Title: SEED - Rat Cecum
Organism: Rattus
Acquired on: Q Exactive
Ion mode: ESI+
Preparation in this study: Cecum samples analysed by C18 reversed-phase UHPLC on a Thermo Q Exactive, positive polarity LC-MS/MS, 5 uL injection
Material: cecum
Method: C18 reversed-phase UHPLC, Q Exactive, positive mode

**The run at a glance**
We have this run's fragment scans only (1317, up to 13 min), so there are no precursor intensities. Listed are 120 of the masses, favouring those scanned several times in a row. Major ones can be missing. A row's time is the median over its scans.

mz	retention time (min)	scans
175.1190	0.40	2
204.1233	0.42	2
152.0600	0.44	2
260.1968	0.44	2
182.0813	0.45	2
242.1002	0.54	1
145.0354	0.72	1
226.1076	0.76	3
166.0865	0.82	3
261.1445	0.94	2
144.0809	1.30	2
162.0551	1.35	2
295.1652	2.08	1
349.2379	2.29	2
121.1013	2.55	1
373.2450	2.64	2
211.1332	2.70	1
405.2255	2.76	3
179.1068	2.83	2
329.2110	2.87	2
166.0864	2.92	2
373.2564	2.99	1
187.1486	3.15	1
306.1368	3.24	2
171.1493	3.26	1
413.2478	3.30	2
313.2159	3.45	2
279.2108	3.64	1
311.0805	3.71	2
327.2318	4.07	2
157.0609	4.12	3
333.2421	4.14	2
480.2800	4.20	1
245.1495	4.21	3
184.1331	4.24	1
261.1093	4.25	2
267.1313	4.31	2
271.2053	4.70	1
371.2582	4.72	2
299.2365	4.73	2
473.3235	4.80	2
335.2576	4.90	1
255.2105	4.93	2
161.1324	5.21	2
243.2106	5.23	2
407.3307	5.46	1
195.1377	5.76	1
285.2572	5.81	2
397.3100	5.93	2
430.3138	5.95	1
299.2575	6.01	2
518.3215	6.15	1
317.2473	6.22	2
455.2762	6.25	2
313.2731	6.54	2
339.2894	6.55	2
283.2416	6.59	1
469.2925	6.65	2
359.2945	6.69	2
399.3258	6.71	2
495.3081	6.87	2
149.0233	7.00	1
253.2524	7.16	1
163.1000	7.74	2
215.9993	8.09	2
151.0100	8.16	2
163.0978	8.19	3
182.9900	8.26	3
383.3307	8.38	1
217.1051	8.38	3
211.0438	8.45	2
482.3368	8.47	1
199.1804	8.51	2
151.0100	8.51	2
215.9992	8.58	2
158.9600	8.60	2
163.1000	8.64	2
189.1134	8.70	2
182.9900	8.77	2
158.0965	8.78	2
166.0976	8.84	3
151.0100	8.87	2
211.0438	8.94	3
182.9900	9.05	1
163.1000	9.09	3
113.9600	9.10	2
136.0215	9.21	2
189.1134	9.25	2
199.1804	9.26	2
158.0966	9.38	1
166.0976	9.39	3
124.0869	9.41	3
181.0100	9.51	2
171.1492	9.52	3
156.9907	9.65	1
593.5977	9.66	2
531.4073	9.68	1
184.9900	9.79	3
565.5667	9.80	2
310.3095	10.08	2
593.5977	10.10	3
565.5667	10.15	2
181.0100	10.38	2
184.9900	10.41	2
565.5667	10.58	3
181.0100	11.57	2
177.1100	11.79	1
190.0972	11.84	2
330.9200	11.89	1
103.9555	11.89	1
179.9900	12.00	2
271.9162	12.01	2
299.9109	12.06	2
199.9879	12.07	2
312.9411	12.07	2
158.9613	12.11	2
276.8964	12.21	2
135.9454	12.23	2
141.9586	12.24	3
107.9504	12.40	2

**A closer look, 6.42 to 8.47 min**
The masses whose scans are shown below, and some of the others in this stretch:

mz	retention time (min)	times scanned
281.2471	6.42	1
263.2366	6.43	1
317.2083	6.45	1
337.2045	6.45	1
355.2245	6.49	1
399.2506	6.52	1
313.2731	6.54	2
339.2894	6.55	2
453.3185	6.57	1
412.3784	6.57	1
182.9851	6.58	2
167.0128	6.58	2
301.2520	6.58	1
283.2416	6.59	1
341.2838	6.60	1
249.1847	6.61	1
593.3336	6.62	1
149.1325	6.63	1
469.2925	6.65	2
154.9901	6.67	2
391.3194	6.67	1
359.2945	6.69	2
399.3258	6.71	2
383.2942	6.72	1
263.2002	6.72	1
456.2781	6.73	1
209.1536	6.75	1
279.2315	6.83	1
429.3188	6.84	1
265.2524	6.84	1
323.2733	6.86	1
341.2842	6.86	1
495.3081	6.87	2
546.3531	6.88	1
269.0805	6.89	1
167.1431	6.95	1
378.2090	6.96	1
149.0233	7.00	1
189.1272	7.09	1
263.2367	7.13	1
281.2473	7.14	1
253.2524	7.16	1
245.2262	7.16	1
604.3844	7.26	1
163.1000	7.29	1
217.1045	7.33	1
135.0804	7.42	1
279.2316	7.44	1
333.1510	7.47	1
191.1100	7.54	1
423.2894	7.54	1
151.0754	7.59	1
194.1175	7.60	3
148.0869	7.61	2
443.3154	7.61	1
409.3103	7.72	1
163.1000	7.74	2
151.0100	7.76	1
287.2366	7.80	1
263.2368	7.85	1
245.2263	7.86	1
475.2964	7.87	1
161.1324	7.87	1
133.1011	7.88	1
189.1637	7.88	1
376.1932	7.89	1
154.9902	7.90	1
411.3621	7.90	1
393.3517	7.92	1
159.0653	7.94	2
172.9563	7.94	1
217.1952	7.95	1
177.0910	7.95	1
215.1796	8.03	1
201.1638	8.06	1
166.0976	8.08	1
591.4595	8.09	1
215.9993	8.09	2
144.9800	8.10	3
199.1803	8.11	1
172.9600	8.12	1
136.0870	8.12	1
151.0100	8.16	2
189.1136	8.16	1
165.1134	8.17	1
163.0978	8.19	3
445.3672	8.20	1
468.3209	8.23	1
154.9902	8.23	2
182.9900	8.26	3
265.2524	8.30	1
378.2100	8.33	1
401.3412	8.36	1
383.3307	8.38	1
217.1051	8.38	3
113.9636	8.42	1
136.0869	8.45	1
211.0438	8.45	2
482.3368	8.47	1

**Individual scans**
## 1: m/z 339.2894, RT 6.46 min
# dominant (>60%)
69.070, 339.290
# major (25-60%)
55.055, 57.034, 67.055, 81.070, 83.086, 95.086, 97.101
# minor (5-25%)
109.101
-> Ion C21H39O3+, likely [M+H-H2O]+ of C21H40O4; structure open. Confidence 0.98. Likely class: Glycerolipids.
Fragment ions:
55.055 C4H7+
57.034 C3H5O+
67.055 C5H7+
69.070 C5H9+
81.070 C6H9+
83.086 C6H11+
95.086 C7H11+
97.101 C7H13+
109.101 C8H13+
339.290 C21H39O3+ (precursor)

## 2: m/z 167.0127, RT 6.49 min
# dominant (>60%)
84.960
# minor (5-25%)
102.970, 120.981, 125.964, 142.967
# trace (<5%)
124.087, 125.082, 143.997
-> Reads as inorganic or metal-containing ion. Confidence 0.80.

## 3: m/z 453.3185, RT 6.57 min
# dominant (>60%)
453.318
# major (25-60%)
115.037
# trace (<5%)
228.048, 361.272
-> Ion C24H46NaO6+, likely [M+Na]+ of C24H46O6; structure open. Confidence 0.70.
Fragment ions:
115.037 C3H8NaO3+
361.272 C21H38NaO3+ (loss of C3H8O3)
453.318 C24H46NaO6+ (precursor)

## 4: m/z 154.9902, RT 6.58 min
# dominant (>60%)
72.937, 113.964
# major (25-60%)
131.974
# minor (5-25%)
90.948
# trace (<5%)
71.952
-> Reads as inorganic or metal-containing ion. Confidence 0.80.

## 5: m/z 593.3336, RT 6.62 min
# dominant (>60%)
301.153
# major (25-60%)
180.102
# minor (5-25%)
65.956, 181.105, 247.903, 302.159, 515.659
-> Ion C33H45N4O6+, likely [M+H]+ of C33H44N4O6; structure open.

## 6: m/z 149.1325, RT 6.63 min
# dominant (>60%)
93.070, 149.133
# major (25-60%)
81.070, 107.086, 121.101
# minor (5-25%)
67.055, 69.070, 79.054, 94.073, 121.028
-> Composition C11H17+; not identified further. Confidence 1.00.
Fragment ions:
67.055 C5H7+ (loss of C6H10)
69.070 C5H9+ (loss of C6H8)
79.054 C6H7+ (loss of C5H10)
81.070 C6H9+ (loss of C5H8)
93.070 C7H9+ (loss of C4H8)
107.086 C8H11+ (loss of C3H6)
121.101 C9H13+ (loss of C2H4)
149.133 C11H17+ (precursor)

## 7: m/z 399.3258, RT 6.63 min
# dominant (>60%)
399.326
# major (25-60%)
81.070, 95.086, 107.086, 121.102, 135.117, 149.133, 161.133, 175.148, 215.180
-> Ion C27H43O2+, likely [M+H-2H2O]+ of C27H46O4; structure open. Confidence 0.72. Likely class: Steroids and steroid derivatives.
Fragment ions:
81.070 C6H9+
95.086 C7H11+
107.086 C8H11+
121.102 C9H13+
135.117 C10H15+
149.133 C11H17+
161.133 C12H17+
175.148 C13H19+
215.180 C16H23+
399.326 C27H43O2+ (precursor)
Structure candidates, most likely first:
3beta,7beta-Dihydroxy-5beta-cholestan-26-oic acid, CC(CCCC(C)C1CCC2C3C(O)CC4CC(O)CCC4(C)C3CCC12C)C(=O)O as [M+H-2H2O]+, p=0.20
3-hydroxy-5-cholestenoic acid, CC(CCCC(C)C1CCC2C3CC=C4CC(O)CCC4(C)C3CCC12C)C(=O)O as [M+H-H2O]+, p=0.20
something else, p=0.60

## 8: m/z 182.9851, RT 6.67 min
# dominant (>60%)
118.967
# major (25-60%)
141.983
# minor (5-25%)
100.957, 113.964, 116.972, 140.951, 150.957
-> Reads as inorganic or metal-containing ion. Confidence 0.80.

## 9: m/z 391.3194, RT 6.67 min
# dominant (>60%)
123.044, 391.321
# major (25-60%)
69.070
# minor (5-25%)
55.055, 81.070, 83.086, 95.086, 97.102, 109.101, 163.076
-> Ion C25H43O3+, likely [M+H]+ of C25H42O3; structure open. Confidence 0.73.
Fragment ions:
55.055 C4H7+
69.070 C5H9+
81.070 C6H9+
83.086 C6H11+
95.086 C7H11+
97.102 C7H13+
109.101 C8H13+
123.044 C7H7O2+
163.076 C10H11O2+
391.321 C25H43O3+ (precursor)
Structure candidates for C25H42O3 [M+H]+, most likely first:
OCCCCCCCCC=CCCCCCCCCCc1cc(O)cc(O)c1 (in silico), p=0.06
CC(=O)CCCCCCCCCCCCCCCCCc1cc(O)cc(O)c1 (in silico), p=0.04
something else, p=0.90

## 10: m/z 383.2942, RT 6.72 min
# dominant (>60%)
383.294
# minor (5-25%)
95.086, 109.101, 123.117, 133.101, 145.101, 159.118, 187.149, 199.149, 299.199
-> Composition C26H39O2+; not identified further. Confidence 0.99.
Fragment ions:
95.086 C7H11+
109.101 C8H13+
123.117 C9H15+
133.101 C10H13+
145.101 C11H13+
159.118 C12H15+
199.149 C15H19+
299.199 C20H27O2+ (loss of C6H12)
383.294 C26H39O2+ (precursor)
Structure candidates for C26H42O4 [M+H-2H2O]+, most likely first:
CC=C1C(O)C2C(CCC3(C)C(C(C)CCC(=O)O)CCC23)C2(C)CCC(O)CC12, p=0.13
COC(=O)C(C)C1CCC2(C)C3=C(CC(O)C12C)C1(C)CCC(O)C(C)(C)C1CC3, p=0.05
something else, p=0.82

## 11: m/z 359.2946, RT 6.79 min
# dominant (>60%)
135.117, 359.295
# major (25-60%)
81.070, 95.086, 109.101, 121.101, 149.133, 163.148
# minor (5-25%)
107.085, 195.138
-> Putatively Lithocholic acid (C24H40O3, [M+H-H2O]+): CC(CCC(=O)O)C1CCC2C3CCC4CC(O)CCC4(C)C3CCC12C. Belongs to Lipids and lipid-like molecules > Steroids and steroid derivatives.
Fragment ions:
81.070 C6H9+
95.086 C7H11+
107.085 C8H11+
109.101 C8H13+
121.101 C9H13+
135.117 C10H15+
149.133 C11H17+
163.148 C12H19+
195.138 C12H19O2+
359.295 C24H39O2+ (precursor)

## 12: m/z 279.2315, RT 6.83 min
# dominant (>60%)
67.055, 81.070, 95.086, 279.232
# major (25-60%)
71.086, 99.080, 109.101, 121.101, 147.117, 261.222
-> Composition C18H31O2+; not identified further. Confidence 1.00. Likely class: Fatty Acyls. Possibly formed in the source.
Fragment ions:
67.055 C5H7+
71.086 C5H11+
81.070 C6H9+
95.086 C7H11+
99.080 C6H11O+
109.101 C8H13+
121.101 C9H13+
147.117 C11H15+
261.222 C18H29O+ (loss of H2O)
279.232 C18H31O2+ (precursor)

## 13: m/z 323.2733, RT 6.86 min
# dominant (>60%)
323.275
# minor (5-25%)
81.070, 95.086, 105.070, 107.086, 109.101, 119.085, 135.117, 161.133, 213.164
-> Composition C24H35+; not identified further. Confidence 0.99.
Fragment ions:
81.070 C6H9+
95.086 C7H11+
105.070 C8H9+
107.086 C8H11+
109.101 C8H13+
119.085 C9H11+
135.117 C10H15+
161.133 C12H17+
213.164 C16H21+
323.275 C24H35+ (precursor)

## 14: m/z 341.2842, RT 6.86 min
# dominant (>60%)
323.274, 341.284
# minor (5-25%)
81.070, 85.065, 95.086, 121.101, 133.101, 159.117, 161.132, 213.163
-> Composition C24H37O+; not identified further. Confidence 1.00. Likely class: Steroids and steroid derivatives.
Fragment ions:
81.070 C6H9+
85.065 C5H9O+
95.086 C7H11+
121.101 C9H13+
133.101 C10H13+
159.117 C12H15+
161.132 C12H17+
213.163 C16H21+
323.274 C24H35+ (loss of H2O)
341.284 C24H37O+ (precursor)

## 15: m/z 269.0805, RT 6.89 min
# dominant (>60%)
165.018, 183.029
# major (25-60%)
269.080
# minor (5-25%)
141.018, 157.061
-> Tentative composition C16H13O4+.

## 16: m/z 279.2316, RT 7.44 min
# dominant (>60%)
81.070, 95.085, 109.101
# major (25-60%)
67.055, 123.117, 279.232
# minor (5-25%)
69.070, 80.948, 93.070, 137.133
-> Composition C18H31O2+; not identified further. Confidence 1.00. Likely class: Fatty Acyls.
Fragment ions:
67.055 C5H7+
69.070 C5H9+
81.070 C6H9+
93.070 C7H9+
95.085 C7H11+
109.101 C8H13+
123.117 C9H15+
137.133 C10H17+
279.232 C18H31O2+ (precursor)

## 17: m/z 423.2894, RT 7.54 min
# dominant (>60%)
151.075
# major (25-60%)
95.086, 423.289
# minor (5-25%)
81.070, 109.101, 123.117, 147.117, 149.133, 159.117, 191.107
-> Composition C28H39O3+; not identified further. Confidence 0.99.
Fragment ions:
81.070 C6H9+
95.086 C7H11+
109.101 C8H13+
123.117 C9H15+
147.117 C11H15+
149.133 C11H17+
151.075 C9H11O2+
159.117 C12H15+
191.107 C12H15O2+
423.289 C28H39O3+ (precursor)

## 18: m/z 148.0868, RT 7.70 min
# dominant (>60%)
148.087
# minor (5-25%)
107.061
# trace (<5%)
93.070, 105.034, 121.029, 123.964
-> Composition C8H10N3+; not identified further. Confidence 0.98.
Fragment ions:
93.070 C7H9+ (loss of CHN3)
107.061 C6H7N2+ (loss of C2H3N)
148.087 C8H10N3+ (precursor)

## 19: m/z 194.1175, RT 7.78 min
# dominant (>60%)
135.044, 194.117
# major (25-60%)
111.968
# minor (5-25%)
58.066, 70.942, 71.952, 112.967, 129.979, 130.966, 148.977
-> Ion C11H16NO2+, likely [M]+ of C11H16NO2; structure open.

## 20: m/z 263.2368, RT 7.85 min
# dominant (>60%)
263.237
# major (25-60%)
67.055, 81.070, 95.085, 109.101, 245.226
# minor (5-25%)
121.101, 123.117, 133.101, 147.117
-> Composition C18H31O+; not identified further. Confidence 1.00. Likely class: Fatty Acyls.
Fragment ions:
67.055 C5H7+
81.070 C6H9+
95.085 C7H11+
109.101 C8H13+
121.101 C9H13+
123.117 C9H15+
133.101 C10H13+
147.117 C11H15+
245.226 C18H29+ (loss of H2O)
263.237 C18H31O+ (precursor)

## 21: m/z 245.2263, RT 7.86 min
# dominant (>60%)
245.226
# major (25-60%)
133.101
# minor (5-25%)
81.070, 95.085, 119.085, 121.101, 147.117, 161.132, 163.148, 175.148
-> Composition C18H29+; not identified further. Confidence 1.00.
Fragment ions:
81.070 C6H9+
95.085 C7H11+
119.085 C9H11+
121.101 C9H13+
133.101 C10H13+
147.117 C11H15+ (loss of C7H14)
161.132 C12H17+ (loss of C6H12)
163.148 C12H19+ (loss of C6H10)
175.148 C13H19+ (loss of C5H10)
245.226 C18H29+ (precursor)

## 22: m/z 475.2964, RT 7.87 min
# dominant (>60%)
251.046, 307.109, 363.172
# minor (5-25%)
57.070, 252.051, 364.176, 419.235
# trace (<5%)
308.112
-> Ion C28H44O4P+, likely [M+H]+ of C28H43O4P; structure open. Confidence 0.90. Likely class: Organic phosphoric acids and derivatives.
Fragment ions:
57.070 C4H9+
251.046 C12H12O4P+
307.109 C16H20O4P+
363.172 C20H28O4P+
419.235 C24H36O4P+ (loss of C4H8)

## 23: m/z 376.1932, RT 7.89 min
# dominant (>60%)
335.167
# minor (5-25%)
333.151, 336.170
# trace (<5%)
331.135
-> Ranked ion formulas (unconfirmed): C21H30NO3S+ 0.17.

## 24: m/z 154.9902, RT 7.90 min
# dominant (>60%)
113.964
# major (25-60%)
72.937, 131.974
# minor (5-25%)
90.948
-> Reads as inorganic or metal-containing ion. Confidence 0.80.

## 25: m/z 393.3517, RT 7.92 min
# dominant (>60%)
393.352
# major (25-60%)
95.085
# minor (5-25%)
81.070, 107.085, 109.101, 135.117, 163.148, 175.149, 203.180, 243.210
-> Tentative composition C29H45+. Confidence 0.88.
Fragment ions:
81.070 C6H9+
95.085 C7H11+
107.085 C8H11+
109.101 C8H13+
135.117 C10H15+
163.148 C12H19+
175.149 C13H19+
203.180 C15H23+
243.210 C18H27+
393.352 C29H45+ (precursor)

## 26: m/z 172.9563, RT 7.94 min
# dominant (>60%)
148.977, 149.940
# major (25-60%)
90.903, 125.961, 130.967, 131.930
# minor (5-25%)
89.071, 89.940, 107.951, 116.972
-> Reads as inorganic or metal-containing ion. Confidence 0.80.

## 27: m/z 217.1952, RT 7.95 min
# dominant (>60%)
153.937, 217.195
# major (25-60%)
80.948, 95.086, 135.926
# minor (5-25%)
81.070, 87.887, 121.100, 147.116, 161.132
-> Composition C16H25+; not identified further. This scan alone may not settle the call.

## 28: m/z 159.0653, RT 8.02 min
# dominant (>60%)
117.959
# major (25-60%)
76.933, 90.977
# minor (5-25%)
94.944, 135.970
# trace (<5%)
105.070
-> Reads as inorganic or metal-containing ion. Confidence 0.80.

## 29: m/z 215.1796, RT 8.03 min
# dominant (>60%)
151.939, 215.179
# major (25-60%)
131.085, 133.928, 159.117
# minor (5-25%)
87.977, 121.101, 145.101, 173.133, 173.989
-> Composition C16H23+; not identified further. This scan alone may not settle the call.

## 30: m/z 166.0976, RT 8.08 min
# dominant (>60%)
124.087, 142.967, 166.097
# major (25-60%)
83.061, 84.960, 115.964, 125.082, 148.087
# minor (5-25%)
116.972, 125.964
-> Ion C8H12N3O+, likely [M+H]+ of C8H11N3O; structure open.

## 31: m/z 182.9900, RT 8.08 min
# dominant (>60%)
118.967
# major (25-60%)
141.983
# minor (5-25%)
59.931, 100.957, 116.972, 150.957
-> Reads as inorganic or metal-containing ion. Confidence 0.80.

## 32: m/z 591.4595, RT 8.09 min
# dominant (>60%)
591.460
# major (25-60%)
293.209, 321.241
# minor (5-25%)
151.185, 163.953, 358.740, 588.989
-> Tentative composition C34H64NaO6+. Confidence 0.72.
Fragment ions:
293.209 C16H30NaO3+
321.241 C18H34NaO3+
591.460 C34H64NaO6+ (precursor)
Structure candidates for C34H64O6 [M+Na]+, most likely first:
4,7-di(nonanoyloxy)heptyl nonanoate, CCCCCCCCC(=O)OCCCC(CCCOC(=O)CCCCCCCC)OC(=O)CCCCCCCC, p=0.08
CCCCCCCCCC(=O)OCC(CC)(COC(=O)CCCCCCCC)COC(=O)CCCCCCCC (in silico), p=0.04
something else, p=0.88

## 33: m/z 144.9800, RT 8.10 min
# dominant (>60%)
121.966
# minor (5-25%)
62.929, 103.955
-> Reads as inorganic or metal-containing ion. This scan alone may not settle the call. Confidence 0.78.

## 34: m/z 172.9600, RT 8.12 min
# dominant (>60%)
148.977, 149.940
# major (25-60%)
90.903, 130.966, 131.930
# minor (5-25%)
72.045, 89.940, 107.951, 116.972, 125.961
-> Reads as inorganic or metal-containing ion. Confidence 0.80.

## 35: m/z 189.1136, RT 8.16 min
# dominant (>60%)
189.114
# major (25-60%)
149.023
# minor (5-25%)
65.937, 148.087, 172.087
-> Ion C10H13N4+, likely [M+H]+ of C10H12N4; structure open.

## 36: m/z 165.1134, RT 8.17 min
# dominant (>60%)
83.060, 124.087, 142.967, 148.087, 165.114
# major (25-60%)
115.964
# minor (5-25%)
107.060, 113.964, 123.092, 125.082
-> Tentative composition C8H13N4+. Confidence 0.80.
Fragment ions:
83.060 C4H7N2+ (loss of C4H6N2)
107.060 C6H7N2+ (loss of C2H6N2)
123.092 C7H11N2+ (loss of CH2N2)
124.087 C6H10N3+ (loss of C2H3N)
125.082 C5H9N4+ (loss of C3H4)
148.087 C8H10N3+ (loss of NH3)
165.114 C8H13N4+ (precursor)

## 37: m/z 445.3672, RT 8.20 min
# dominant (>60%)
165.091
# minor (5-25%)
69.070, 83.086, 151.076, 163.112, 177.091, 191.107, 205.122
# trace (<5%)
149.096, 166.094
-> Composition C29H49O3+; not identified further. Confidence 1.00. Likely class: Prenol lipids.
Fragment ions:
69.070 C5H9+
83.086 C6H11+
149.096 C10H13O+
151.076 C9H11O2+
163.112 C11H15O+
165.091 C10H13O2+
177.091 C11H13O2+
191.107 C12H15O2+
205.122 C13H17O2+

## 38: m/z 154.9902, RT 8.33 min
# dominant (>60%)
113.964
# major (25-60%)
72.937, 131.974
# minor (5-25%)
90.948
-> Reads as inorganic or metal-containing ion. Confidence 0.80.

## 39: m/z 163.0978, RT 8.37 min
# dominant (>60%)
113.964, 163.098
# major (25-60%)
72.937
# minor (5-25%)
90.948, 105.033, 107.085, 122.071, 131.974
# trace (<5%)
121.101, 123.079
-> Tentative composition C8H11N4+. The call may need more than this one scan.

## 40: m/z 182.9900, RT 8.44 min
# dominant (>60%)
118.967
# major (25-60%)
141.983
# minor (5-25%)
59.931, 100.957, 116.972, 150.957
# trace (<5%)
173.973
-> Reads as inorganic or metal-containing ion. Confidence 0.80.

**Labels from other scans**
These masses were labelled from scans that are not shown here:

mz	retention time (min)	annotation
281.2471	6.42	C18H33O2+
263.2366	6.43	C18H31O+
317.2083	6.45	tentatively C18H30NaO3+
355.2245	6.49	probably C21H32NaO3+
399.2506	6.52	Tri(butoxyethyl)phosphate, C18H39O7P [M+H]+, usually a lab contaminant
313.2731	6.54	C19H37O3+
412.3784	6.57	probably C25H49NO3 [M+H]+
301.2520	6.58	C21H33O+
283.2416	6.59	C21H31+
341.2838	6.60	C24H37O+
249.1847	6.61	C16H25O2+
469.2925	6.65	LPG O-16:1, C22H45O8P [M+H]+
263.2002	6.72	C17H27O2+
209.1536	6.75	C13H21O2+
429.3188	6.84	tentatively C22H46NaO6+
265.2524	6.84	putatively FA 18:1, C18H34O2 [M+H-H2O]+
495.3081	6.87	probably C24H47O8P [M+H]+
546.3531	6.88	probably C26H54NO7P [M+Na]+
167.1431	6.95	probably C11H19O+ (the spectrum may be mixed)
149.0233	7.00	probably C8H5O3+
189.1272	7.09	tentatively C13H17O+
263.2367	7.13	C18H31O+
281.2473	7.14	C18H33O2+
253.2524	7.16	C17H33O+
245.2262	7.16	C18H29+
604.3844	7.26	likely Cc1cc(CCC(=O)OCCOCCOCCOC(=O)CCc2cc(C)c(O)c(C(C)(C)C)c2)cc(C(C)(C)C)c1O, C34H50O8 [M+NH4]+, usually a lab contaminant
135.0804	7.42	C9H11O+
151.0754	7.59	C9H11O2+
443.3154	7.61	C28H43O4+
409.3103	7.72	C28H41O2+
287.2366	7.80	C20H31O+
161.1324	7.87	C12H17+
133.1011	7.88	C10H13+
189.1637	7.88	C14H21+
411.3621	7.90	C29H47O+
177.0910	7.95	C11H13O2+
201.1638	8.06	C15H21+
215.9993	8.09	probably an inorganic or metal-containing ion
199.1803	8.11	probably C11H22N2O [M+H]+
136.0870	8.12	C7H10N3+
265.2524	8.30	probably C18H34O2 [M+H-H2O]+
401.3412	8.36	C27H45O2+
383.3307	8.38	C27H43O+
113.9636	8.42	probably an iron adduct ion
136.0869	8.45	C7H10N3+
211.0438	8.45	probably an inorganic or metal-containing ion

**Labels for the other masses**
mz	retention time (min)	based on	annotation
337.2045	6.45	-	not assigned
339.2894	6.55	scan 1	probably C21H40O4 [M+H-H2O]+
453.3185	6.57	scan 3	probably C24H46O6 [M+Na]+
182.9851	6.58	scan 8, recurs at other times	probably an inorganic or metal-containing ion (perhaps background, or a peak's tail)
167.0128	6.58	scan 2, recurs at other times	probably an inorganic or metal-containing ion (perhaps background, or a peak's tail)
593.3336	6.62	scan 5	probably C33H44N4O6 [M+H]+
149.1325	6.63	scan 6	C11H17+
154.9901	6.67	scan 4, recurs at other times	probably an inorganic or metal-containing ion (perhaps background, or a peak's tail)
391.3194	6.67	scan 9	probably C25H42O3 [M+H]+
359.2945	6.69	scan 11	putatively Lithocholic acid, C24H40O3 [M+H-H2O]+
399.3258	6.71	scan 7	probably C27H46O4 [M+H-2H2O]+
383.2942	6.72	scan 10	C26H39O2+
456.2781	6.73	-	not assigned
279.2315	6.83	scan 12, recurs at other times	C18H31O2+ (perhaps background, or a peak's tail)
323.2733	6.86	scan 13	C24H35+
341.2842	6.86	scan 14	C24H37O+
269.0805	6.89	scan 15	tentatively C16H13O4+
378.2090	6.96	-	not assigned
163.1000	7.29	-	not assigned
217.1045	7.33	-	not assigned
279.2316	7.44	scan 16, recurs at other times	C18H31O2+ (perhaps background, or a peak's tail)
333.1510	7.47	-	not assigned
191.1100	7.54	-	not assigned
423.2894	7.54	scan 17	C28H39O3+
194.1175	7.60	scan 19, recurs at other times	probably C11H16NO2 [M]+ (perhaps background, or a peak's tail)
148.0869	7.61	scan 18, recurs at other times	C8H10N3+ (perhaps background, or a peak's tail)
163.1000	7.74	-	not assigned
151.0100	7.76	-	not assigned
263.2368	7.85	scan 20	C18H31O+
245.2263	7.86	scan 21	C18H29+
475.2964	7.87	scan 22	probably C28H43O4P [M+H]+
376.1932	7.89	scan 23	not assigned
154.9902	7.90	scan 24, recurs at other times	probably an inorganic or metal-containing ion (perhaps background, or a peak's tail)
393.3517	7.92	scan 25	tentatively C29H45+
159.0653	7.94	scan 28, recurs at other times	probably an inorganic or metal-containing ion (perhaps background, or a peak's tail)
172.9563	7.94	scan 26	probably an inorganic or metal-containing ion
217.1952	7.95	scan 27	probably C16H25+
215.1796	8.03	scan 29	probably C16H23+
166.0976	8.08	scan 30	probably C8H11N3O [M+H]+
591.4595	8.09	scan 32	tentatively C34H64NaO6+
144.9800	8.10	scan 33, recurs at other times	probably an inorganic or metal-containing ion (perhaps background, or a peak's tail)
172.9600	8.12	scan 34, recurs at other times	probably an inorganic or metal-containing ion (perhaps background, or a peak's tail)
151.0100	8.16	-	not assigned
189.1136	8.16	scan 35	probably C10H12N4 [M+H]+
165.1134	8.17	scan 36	tentatively C8H13N4+
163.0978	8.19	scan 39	tentatively C8H11N4+
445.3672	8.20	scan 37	C29H49O3+
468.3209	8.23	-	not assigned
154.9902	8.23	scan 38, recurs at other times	probably an inorganic or metal-containing ion (perhaps background, or a peak's tail)
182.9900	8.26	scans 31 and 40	probably an inorganic or metal-containing ion
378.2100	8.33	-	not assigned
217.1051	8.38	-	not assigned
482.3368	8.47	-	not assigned